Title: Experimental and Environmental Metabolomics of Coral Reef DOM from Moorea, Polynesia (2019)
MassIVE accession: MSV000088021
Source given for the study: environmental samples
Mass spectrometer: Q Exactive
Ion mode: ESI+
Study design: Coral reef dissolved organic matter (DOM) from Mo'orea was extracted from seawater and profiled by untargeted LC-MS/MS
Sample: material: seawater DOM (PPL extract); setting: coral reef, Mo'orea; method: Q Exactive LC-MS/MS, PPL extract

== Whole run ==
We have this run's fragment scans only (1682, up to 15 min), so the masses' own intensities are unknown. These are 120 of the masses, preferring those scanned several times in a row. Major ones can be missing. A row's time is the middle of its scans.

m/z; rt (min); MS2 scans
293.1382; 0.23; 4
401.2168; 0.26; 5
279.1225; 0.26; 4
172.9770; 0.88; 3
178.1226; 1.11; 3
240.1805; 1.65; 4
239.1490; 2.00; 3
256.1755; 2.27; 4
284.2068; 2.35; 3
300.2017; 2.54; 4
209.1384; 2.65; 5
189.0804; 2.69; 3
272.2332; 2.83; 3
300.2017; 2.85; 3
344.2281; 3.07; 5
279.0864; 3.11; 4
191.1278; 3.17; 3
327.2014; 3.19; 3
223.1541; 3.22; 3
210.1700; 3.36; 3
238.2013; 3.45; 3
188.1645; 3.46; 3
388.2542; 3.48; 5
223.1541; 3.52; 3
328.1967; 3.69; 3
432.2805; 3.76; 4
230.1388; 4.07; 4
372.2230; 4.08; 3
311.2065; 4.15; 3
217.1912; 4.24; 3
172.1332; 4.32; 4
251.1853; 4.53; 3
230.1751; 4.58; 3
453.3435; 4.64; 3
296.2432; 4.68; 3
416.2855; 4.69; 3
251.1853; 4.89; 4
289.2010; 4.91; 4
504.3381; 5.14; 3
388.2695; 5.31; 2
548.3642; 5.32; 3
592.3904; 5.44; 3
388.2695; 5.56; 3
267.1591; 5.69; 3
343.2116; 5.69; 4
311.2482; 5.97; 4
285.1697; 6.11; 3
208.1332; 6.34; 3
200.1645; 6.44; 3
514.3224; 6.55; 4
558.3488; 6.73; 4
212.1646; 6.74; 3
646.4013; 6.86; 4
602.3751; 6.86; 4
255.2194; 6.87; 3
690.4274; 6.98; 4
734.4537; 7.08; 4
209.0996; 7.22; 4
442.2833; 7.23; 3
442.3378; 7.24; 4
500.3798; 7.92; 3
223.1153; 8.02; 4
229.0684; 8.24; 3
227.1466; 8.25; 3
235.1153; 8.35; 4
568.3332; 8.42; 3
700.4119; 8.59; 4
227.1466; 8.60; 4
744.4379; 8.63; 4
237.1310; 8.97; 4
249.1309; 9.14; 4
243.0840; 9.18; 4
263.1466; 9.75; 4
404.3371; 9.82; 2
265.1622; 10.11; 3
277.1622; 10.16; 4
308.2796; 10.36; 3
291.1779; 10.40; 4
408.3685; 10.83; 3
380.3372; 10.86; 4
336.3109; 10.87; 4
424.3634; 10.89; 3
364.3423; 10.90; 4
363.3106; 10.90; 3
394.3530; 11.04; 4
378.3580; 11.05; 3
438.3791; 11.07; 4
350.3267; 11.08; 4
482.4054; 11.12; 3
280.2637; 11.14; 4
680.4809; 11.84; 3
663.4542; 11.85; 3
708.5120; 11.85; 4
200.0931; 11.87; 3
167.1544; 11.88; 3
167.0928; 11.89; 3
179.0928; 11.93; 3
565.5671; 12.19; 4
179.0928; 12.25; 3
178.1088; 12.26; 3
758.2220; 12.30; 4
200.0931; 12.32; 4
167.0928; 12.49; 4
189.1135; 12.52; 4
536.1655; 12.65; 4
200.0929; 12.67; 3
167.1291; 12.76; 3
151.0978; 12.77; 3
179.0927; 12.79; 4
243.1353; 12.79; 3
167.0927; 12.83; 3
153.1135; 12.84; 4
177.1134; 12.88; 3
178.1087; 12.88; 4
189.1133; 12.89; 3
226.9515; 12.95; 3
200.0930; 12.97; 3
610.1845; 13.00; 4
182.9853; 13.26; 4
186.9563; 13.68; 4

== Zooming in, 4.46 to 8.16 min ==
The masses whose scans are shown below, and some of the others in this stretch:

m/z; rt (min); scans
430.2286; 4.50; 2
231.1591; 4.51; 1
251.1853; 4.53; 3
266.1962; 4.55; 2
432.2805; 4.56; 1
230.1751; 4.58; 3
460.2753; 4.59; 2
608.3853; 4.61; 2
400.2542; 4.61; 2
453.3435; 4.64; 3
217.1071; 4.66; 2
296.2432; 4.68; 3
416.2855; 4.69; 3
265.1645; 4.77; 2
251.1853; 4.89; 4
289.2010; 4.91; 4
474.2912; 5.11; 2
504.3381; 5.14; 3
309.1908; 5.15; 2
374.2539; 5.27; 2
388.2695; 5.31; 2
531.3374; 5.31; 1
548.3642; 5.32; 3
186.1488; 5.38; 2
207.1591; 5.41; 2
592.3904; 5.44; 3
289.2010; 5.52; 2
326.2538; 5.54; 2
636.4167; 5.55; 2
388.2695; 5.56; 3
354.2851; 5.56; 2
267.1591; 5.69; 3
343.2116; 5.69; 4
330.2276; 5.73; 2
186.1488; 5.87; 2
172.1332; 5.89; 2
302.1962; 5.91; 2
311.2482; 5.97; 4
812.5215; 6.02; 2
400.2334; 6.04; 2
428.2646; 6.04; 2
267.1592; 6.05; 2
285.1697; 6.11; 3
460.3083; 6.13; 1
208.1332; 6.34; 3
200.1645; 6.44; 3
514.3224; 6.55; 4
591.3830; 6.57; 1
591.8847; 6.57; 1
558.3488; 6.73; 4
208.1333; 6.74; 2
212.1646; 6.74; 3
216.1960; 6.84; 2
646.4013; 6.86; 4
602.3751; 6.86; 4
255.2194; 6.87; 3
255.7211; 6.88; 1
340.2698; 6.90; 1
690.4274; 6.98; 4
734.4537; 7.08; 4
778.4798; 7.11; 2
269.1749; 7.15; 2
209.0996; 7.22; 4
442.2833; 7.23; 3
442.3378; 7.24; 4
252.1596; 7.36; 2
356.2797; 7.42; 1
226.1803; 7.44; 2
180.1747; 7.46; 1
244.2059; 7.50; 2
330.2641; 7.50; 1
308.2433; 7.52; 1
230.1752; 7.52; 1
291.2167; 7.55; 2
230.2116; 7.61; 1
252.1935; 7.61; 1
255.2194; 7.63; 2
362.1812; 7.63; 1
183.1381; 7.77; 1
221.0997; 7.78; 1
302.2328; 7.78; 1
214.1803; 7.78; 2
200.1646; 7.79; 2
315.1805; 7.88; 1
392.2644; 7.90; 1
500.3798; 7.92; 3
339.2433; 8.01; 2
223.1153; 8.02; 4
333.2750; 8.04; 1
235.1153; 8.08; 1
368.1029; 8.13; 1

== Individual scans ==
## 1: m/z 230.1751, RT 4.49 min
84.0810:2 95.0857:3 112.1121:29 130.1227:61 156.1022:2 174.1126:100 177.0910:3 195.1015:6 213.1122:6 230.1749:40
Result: Precursor loses C4H8 to 174.1126. Peaks explained: 174.1126 C8H16NO3+, 130.1227 C7H16NO+, 112.1121 C7H14N+. [M+H]+ of C12H23NO3, probably Icaridin, CCC(C)OC(=O)N1CCCCC1CCO.
Structure candidates for C12H23NO3 [M+H]+, most likely first:
Icaridin, CCC(C)OC(=O)N1CCCCC1CCO, p=0.81
something else, p=0.19

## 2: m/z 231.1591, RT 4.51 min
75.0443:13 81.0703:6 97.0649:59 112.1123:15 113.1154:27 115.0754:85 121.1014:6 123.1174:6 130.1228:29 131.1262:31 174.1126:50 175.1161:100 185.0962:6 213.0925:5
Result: Ion formula C12H23O4+; adduct and structure open. A better scan would help confirm this. Some main peaks are unassigned, so the spectrum may be mixed.

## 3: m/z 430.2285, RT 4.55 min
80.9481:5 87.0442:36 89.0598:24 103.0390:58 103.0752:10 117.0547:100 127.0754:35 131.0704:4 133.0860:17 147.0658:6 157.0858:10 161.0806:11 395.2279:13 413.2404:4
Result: [M+NH4]+ of C17H32O11, probably COC(=O)COCCOCCOCCOCCOCCOCCOCC(=O)O.
Structure candidates for C17H32O11 [M+NH4]+, most likely first:
COC(=O)COCCOCCOCCOCCOCCOCCOCC(=O)O, p=0.71
something else, p=0.29

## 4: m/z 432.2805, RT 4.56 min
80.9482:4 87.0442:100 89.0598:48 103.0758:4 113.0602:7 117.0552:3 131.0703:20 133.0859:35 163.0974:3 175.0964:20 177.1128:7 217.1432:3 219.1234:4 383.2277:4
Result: Assigned product ions: 133.0859 C6H13O3+, 131.0703 C6H11O3+, 89.0598 C4H9O2+, 87.0442 C4H7O2+. [M+NH4]+ of C18H38O10, probably Nonaethylene glycol, OCCOCCOCCOCCOCCOCCOCCOCCOCCO. Likely class: Organooxygen compounds.
Structure candidates for C18H38O10 [M+NH4]+, most likely first:
Nonaethylene glycol, OCCOCCOCCOCCOCCOCCOCCOCCOCCO, p=0.77
something else, p=0.23

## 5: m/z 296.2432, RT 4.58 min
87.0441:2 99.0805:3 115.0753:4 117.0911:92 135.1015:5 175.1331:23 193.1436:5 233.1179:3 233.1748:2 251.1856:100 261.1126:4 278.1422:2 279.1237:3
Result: Precursor loses C2H7N to 251.1856. Peaks explained: 251.1856 C12H27O5+, 135.1015 C6H15O3+, 117.0911 C6H13O2+. Tentatively CCOCC(C)OCC(C)OCC(C)OCC(C)O (C14H30O5, [M+NH4]+). Likely class: Organooxygen compounds.
Structure candidates for C14H30O5 [M+NH4]+, most likely first:
CCOCC(C)OCC(C)OCC(C)OCC(C)O, p=0.62
2-[2-[2-(2-ethoxypropoxy)propoxy]propoxy]propan-1-ol, CCOC(C)COC(C)COC(C)COC(C)CO, p=0.06
something else, p=0.32

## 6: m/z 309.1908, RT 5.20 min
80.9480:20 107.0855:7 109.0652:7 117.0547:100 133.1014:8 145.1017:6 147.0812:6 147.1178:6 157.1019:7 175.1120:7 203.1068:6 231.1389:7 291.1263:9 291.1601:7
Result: C14H29O7+; most likely C14H28O7 as [M+H]+. No structure assigned. A better scan would help confirm this.

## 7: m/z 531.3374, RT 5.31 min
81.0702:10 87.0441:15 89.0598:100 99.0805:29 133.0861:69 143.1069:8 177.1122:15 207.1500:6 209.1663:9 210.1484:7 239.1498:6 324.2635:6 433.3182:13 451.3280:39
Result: C24H51O12+; most likely C24H50O12 as [M+H]+. No structure assigned.
Structure candidates for C24H50O12 [M+H]+, most likely first:
CCC(COCCOCCOCCO)(COCCOCCOCCO)COCCOCCOCCO, p=0.12
OCCOCCOCCOCCOCCOCCCCC(O)COCCOCCOCCOCCO (in silico), p=0.05
something else, p=0.83

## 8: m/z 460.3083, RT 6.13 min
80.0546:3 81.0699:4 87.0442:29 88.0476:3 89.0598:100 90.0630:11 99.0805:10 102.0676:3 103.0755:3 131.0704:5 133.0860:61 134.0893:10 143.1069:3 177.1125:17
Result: By mass alone: 133.0860 C6H13O3+, 99.0805 C6H11O+, 89.0598 C4H9O2+, 87.0442 C4H7O2+. Often a marker: 133.0860 (polyethylene glycol unit), 89.0598 (polyethylene glycol unit); isomers are possible. Tentative formulas, best first: C24H46NO5S+ 0.08. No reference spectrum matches.

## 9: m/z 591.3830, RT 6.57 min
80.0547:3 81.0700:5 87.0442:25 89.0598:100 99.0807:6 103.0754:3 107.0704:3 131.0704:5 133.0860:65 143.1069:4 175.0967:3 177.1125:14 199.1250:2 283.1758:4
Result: By mass alone: 133.0860 C6H13O3+, 99.0807 C6H11O+, 89.0598 C4H9O2+, 87.0442 C4H7O2+. Often a marker: 133.0860 (polyethylene glycol unit), 89.0598 (polyethylene glycol unit); isomers are possible. No formula scored well. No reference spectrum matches.

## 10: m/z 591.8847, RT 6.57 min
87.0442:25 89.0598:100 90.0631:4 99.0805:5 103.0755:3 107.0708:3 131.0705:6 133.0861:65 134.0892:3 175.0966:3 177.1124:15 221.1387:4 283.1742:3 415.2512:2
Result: By mass alone: 133.0861 C6H13O3+, 131.0705 C6H11O3+, 99.0805 C6H11O+, 89.0598 C4H9O2+, 87.0442 C4H7O2+. Often a marker: 133.0861 (polyethylene glycol unit), 89.0598 (polyethylene glycol unit); isomers are possible. No formula scored well. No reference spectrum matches.

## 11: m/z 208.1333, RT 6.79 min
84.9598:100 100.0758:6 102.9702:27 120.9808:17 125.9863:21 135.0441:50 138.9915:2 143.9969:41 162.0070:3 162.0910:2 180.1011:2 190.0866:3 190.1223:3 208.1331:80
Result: Ion formula C12H18NO2+; adduct and structure open. Some main peaks are unassigned, so the spectrum may be mixed.

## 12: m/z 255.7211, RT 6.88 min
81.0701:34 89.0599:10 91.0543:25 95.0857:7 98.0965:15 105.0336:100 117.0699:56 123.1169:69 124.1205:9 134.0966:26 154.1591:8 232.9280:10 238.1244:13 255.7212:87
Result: No formula scored well. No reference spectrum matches.

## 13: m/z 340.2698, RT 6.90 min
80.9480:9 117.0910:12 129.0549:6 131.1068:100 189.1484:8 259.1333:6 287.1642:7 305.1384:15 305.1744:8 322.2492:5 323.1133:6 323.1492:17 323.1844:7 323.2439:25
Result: Precursor loses NH3 to 323.2439. C16H38NO6+; most likely C16H34O6 as [M+NH4]+. No structure assigned. Likely class: Organooxygen compounds.
Structure candidates for C16H34O6 [M+NH4]+, most likely first:
CCCOCCOCCOCCCOCCOCCOCC, p=0.04
COCC(C)OCC(C)OCC(C)OCC(C)OCC(C)O, p=0.04
CCCOCCOCCOCCOCCOCCOCCC, p=0.03
something else, p=0.89

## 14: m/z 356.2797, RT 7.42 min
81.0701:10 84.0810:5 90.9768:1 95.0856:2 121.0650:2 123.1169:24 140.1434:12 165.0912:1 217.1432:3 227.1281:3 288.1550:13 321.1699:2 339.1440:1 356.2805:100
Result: Peaks explained: 140.1434 C9H18N+, 123.1169 C9H15+, 81.0701 C6H9+. C20H38NO4+; most likely C20H37NO4 as [M+H]+. No structure assigned.

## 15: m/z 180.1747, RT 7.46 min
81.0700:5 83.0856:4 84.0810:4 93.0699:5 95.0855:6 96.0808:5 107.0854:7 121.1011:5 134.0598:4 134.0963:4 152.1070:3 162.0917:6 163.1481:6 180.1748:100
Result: Peaks explained: 163.1481 C12H19+, 107.0854 C8H11+, 95.0855 C7H11+, 93.0699 C7H9+. Ion formula C12H22N+; adduct and structure open. May be an in-source fragment.

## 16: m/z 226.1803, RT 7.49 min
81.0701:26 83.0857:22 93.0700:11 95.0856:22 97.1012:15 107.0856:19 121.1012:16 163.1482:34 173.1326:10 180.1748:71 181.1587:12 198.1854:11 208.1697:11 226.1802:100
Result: Fragments: 180.1748 C12H22N+, 163.1482 C12H19+. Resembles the [M+H-H2O]+ spectrum of Brassylic acid (O=C(O)CCCCCCCCCCCC(=O)O, m/z 227.1642); the precursor differs by +HN -O. Ion formula C13H24NO2+. Suggests O replaced by NH (such as acid to amide). The link is tentative.

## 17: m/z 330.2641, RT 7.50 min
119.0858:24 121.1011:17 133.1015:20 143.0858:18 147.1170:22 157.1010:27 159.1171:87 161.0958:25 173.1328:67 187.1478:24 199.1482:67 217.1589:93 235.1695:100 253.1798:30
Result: Peaks explained: 253.1798 C15H25O3+, 235.1695 C15H23O2+, 217.1589 C15H21O+, 199.1482 C15H19+, 173.1328 C13H17+, 159.1171 C12H15+. C18H36NO4+; most likely C18H32O4 as [M+NH4]+. No structure assigned.

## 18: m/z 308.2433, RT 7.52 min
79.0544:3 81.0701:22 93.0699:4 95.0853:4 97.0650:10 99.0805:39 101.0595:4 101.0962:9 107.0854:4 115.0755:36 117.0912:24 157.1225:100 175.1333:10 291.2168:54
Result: C15H34NO5+; most likely C15H30O5 as [M+NH4]+. No structure assigned.

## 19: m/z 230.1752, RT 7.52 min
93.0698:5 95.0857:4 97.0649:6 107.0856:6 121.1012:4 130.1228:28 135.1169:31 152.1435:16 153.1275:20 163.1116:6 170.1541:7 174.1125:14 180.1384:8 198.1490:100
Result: C12H24NO3+; most likely C12H23NO3 as [M+H]+. No structure assigned.

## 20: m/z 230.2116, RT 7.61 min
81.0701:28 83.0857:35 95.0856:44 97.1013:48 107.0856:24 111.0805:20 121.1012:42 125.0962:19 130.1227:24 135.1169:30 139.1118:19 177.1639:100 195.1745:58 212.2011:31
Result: Ion formula C13H28NO2+; adduct and structure open.

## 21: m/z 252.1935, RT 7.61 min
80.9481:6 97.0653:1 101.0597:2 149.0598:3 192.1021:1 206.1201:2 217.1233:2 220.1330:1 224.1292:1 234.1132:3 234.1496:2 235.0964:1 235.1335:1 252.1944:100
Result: Ion formula C13H27NNaO2+; adduct and structure open. Another ion of the same compound would help confirm this.

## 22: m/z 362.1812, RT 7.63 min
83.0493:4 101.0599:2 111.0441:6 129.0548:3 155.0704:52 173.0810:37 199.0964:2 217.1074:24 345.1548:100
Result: C16H28NO8+; most likely C16H24O8 as [M+NH4]+. No structure assigned. Likely class: Carboxylic acids and derivatives.
Structure candidates for C16H24O8 [M+NH4]+, most likely first:
1,4,11,14-tetraoxacycloicosane-5,10,15,20-tetrone, O=C1CCCCC(=O)OCCOC(=O)CCCCC(=O)OCCO1, p=0.44
1,6,11,16-tetraoxacycloicosane-2,5,12,15-tetrone, O=C1CCC(=O)OCCCCOC(=O)CCC(=O)OCCCCO1, p=0.03
something else, p=0.53

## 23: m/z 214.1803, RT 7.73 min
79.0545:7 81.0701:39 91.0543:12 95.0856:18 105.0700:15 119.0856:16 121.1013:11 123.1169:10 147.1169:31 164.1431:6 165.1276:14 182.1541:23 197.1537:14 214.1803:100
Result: Ion formula C12H24NO2+; adduct and structure open.

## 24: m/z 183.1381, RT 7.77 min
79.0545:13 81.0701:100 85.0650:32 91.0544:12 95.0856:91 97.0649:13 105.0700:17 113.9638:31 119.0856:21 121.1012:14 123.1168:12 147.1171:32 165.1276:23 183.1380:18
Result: Ion formula C11H19O2+; adduct and structure open.

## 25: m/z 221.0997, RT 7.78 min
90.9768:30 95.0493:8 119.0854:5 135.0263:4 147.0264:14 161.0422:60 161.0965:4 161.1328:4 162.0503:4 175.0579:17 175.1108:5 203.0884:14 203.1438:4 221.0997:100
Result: Precursor loses H2O to 203.0884, C2H6O to 175.0579. C13H17OS+; most likely C13H16OS as [M+H]+. No structure assigned.

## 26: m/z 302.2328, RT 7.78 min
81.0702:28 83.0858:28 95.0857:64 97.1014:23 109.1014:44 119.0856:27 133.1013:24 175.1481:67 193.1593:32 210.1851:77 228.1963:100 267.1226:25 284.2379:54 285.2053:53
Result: Peaks explained: 228.1963 C13H26NO2+, 210.1851 C13H24NO+, 175.1481 C13H19+. Ion formula C16H32NO4+; adduct and structure open.

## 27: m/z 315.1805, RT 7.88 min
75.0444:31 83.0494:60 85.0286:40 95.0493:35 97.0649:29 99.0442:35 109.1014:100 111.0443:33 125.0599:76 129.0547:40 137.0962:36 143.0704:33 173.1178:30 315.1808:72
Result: Ion formula C16H27O6+; adduct and structure open.

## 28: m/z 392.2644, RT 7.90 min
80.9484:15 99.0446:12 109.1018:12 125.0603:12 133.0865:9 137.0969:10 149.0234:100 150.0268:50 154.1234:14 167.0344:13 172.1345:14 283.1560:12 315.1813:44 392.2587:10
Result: Ion formula probably C19H38NO7+.

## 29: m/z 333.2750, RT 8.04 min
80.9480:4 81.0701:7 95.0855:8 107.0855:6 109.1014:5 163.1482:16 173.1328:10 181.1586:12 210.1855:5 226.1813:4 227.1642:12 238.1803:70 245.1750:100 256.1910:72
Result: C17H37N2O4+; most likely C17H33NO4 as [M+NH4]+. No structure assigned.

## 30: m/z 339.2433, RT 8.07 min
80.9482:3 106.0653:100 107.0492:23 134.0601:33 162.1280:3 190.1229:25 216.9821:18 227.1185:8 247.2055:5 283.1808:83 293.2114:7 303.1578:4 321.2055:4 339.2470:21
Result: Precursor loses C4H8 to 283.1808. Fragment formulas: 283.1808 C18H23N2O+, 190.1229 C12H16NO+, 134.0601 C8H8NO+, 106.0653 C7H8N+. C22H31N2O+; most likely C22H30N2O as [M+H]+. No structure assigned.

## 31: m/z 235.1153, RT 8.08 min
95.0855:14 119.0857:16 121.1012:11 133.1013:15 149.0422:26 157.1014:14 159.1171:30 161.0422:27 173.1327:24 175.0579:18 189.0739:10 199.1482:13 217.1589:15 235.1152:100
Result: Precursor loses C2H6O to 189.0739. Assigned ions: 175.0579 C11H11S+, 173.1327 C13H17+, 161.0422 C10H9S+, 159.1171 C12H15+, 149.0422 C9H9S+, 119.0857 C9H11+. Ion formula probably C14H19OS+.

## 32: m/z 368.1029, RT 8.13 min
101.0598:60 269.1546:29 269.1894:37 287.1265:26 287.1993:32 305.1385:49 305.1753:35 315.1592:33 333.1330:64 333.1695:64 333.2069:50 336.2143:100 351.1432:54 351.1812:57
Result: By mass alone: 101.0598 C5H9O2+. No formula scored well. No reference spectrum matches.

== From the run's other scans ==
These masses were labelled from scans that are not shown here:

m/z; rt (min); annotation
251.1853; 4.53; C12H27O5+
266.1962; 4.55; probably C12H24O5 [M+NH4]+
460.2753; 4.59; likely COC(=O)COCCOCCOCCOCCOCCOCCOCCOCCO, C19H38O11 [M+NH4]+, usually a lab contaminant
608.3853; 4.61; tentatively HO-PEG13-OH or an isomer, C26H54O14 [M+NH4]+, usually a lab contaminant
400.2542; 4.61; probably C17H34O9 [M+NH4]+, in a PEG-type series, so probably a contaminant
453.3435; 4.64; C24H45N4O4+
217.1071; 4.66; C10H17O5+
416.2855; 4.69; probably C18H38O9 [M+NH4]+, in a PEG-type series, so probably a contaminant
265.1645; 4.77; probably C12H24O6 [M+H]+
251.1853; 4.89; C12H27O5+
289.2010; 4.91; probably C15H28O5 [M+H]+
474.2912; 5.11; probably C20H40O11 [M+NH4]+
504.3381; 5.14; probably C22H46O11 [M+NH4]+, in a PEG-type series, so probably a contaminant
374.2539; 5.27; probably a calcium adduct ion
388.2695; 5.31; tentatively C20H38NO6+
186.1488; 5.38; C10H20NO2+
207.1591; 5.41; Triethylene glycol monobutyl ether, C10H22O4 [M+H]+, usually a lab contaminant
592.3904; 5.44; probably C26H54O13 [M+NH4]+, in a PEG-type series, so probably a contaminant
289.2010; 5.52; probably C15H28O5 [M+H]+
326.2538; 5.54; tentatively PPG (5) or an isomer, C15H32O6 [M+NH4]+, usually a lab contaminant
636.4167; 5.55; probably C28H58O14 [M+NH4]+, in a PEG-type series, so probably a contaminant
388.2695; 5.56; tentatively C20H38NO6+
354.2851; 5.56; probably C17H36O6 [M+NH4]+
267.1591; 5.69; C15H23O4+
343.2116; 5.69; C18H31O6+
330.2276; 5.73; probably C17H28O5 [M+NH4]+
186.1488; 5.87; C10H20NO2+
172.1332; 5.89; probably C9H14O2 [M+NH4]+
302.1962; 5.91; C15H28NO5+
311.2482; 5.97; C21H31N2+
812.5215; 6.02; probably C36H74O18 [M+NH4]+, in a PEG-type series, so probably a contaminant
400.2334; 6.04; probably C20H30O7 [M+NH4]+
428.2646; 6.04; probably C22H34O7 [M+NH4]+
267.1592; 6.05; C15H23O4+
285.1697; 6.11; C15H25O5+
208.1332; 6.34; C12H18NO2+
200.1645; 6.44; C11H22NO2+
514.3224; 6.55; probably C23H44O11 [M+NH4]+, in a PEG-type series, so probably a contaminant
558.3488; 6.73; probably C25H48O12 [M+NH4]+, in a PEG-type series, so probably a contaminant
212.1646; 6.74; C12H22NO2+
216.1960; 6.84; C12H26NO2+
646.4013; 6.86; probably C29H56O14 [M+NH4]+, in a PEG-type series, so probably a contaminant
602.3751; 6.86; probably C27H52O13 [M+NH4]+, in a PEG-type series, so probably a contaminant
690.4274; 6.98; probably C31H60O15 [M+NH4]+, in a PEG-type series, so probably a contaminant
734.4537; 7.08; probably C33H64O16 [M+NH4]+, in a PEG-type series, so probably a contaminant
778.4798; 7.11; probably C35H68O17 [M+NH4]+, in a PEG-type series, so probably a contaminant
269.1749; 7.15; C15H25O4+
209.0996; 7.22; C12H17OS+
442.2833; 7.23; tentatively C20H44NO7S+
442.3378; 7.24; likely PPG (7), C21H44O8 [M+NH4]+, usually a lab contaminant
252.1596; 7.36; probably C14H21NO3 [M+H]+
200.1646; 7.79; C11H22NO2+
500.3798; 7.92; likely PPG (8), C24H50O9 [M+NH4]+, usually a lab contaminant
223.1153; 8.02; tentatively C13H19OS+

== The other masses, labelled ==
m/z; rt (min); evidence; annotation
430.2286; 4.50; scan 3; likely COC(=O)COCCOCCOCCOCCOCCOCCOCC(=O)O, C17H32O11 [M+NH4]+, usually a lab contaminant
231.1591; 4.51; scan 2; probably C12H23O4+ (the spectrum may be mixed)
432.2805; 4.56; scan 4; likely Nonaethylene glycol, C18H38O10 [M+NH4]+, usually a lab contaminant
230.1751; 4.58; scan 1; likely Icaridin, C12H23NO3 [M+H]+
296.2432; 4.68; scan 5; tentatively CCOCC(C)OCC(C)OCC(C)OCC(C)O, C14H30O5 [M+NH4]+, usually a lab contaminant
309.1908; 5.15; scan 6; probably C14H28O7 [M+H]+
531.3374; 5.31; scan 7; probably C24H50O12 [M+H]+, in a PEG-type series, so probably a contaminant
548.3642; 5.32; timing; probably [M+NH4]+ of the molecule that gives 531.3374 (C24H50O12), in a PEG-type series, so probably a contaminant
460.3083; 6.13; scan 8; unknown
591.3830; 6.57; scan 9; unknown
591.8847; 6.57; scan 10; unknown
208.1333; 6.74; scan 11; probably C12H18NO2+ (the spectrum may be mixed)
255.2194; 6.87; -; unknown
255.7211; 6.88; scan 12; unknown
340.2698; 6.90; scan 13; probably C16H34O6 [M+NH4]+
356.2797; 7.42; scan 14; probably C20H37NO4 [M+H]+
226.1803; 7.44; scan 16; C13H24NO2+
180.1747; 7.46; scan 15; C12H22N+
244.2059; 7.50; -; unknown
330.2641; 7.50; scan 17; probably C18H32O4 [M+NH4]+
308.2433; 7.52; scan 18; probably C15H30O5 [M+NH4]+
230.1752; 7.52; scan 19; probably C12H23NO3 [M+H]+
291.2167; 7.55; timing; probably [M+H]+ of the molecule that gives 308.2433 (C15H30O5)
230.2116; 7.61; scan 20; C13H28NO2+
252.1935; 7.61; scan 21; probably C13H27NNaO2+
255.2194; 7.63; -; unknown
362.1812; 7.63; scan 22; probably C16H24O8 [M+NH4]+
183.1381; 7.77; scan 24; C11H19O2+
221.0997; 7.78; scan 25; probably C13H16OS [M+H]+
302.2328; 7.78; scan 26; C16H32NO4+
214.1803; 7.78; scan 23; C12H24NO2+
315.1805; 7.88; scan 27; C16H27O6+
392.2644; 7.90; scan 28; tentatively C19H38NO7+
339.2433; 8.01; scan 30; probably C22H30N2O [M+H]+
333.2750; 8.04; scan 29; probably C17H33NO4 [M+NH4]+
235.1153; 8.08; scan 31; tentatively C14H19OS+
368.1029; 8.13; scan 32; unknown

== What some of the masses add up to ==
- At 5.31 min, 2 masses probably come from one molecule, C24H50O12, in a PEG-type series, so probably a contaminant: 531.3374 [M+H]+ and 548.3642 [M+NH4]+.
- At 7.52 min, 2 masses probably come from one molecule, C15H30O5: 308.2433 [M+NH4]+ and 291.2167 [M+H]+.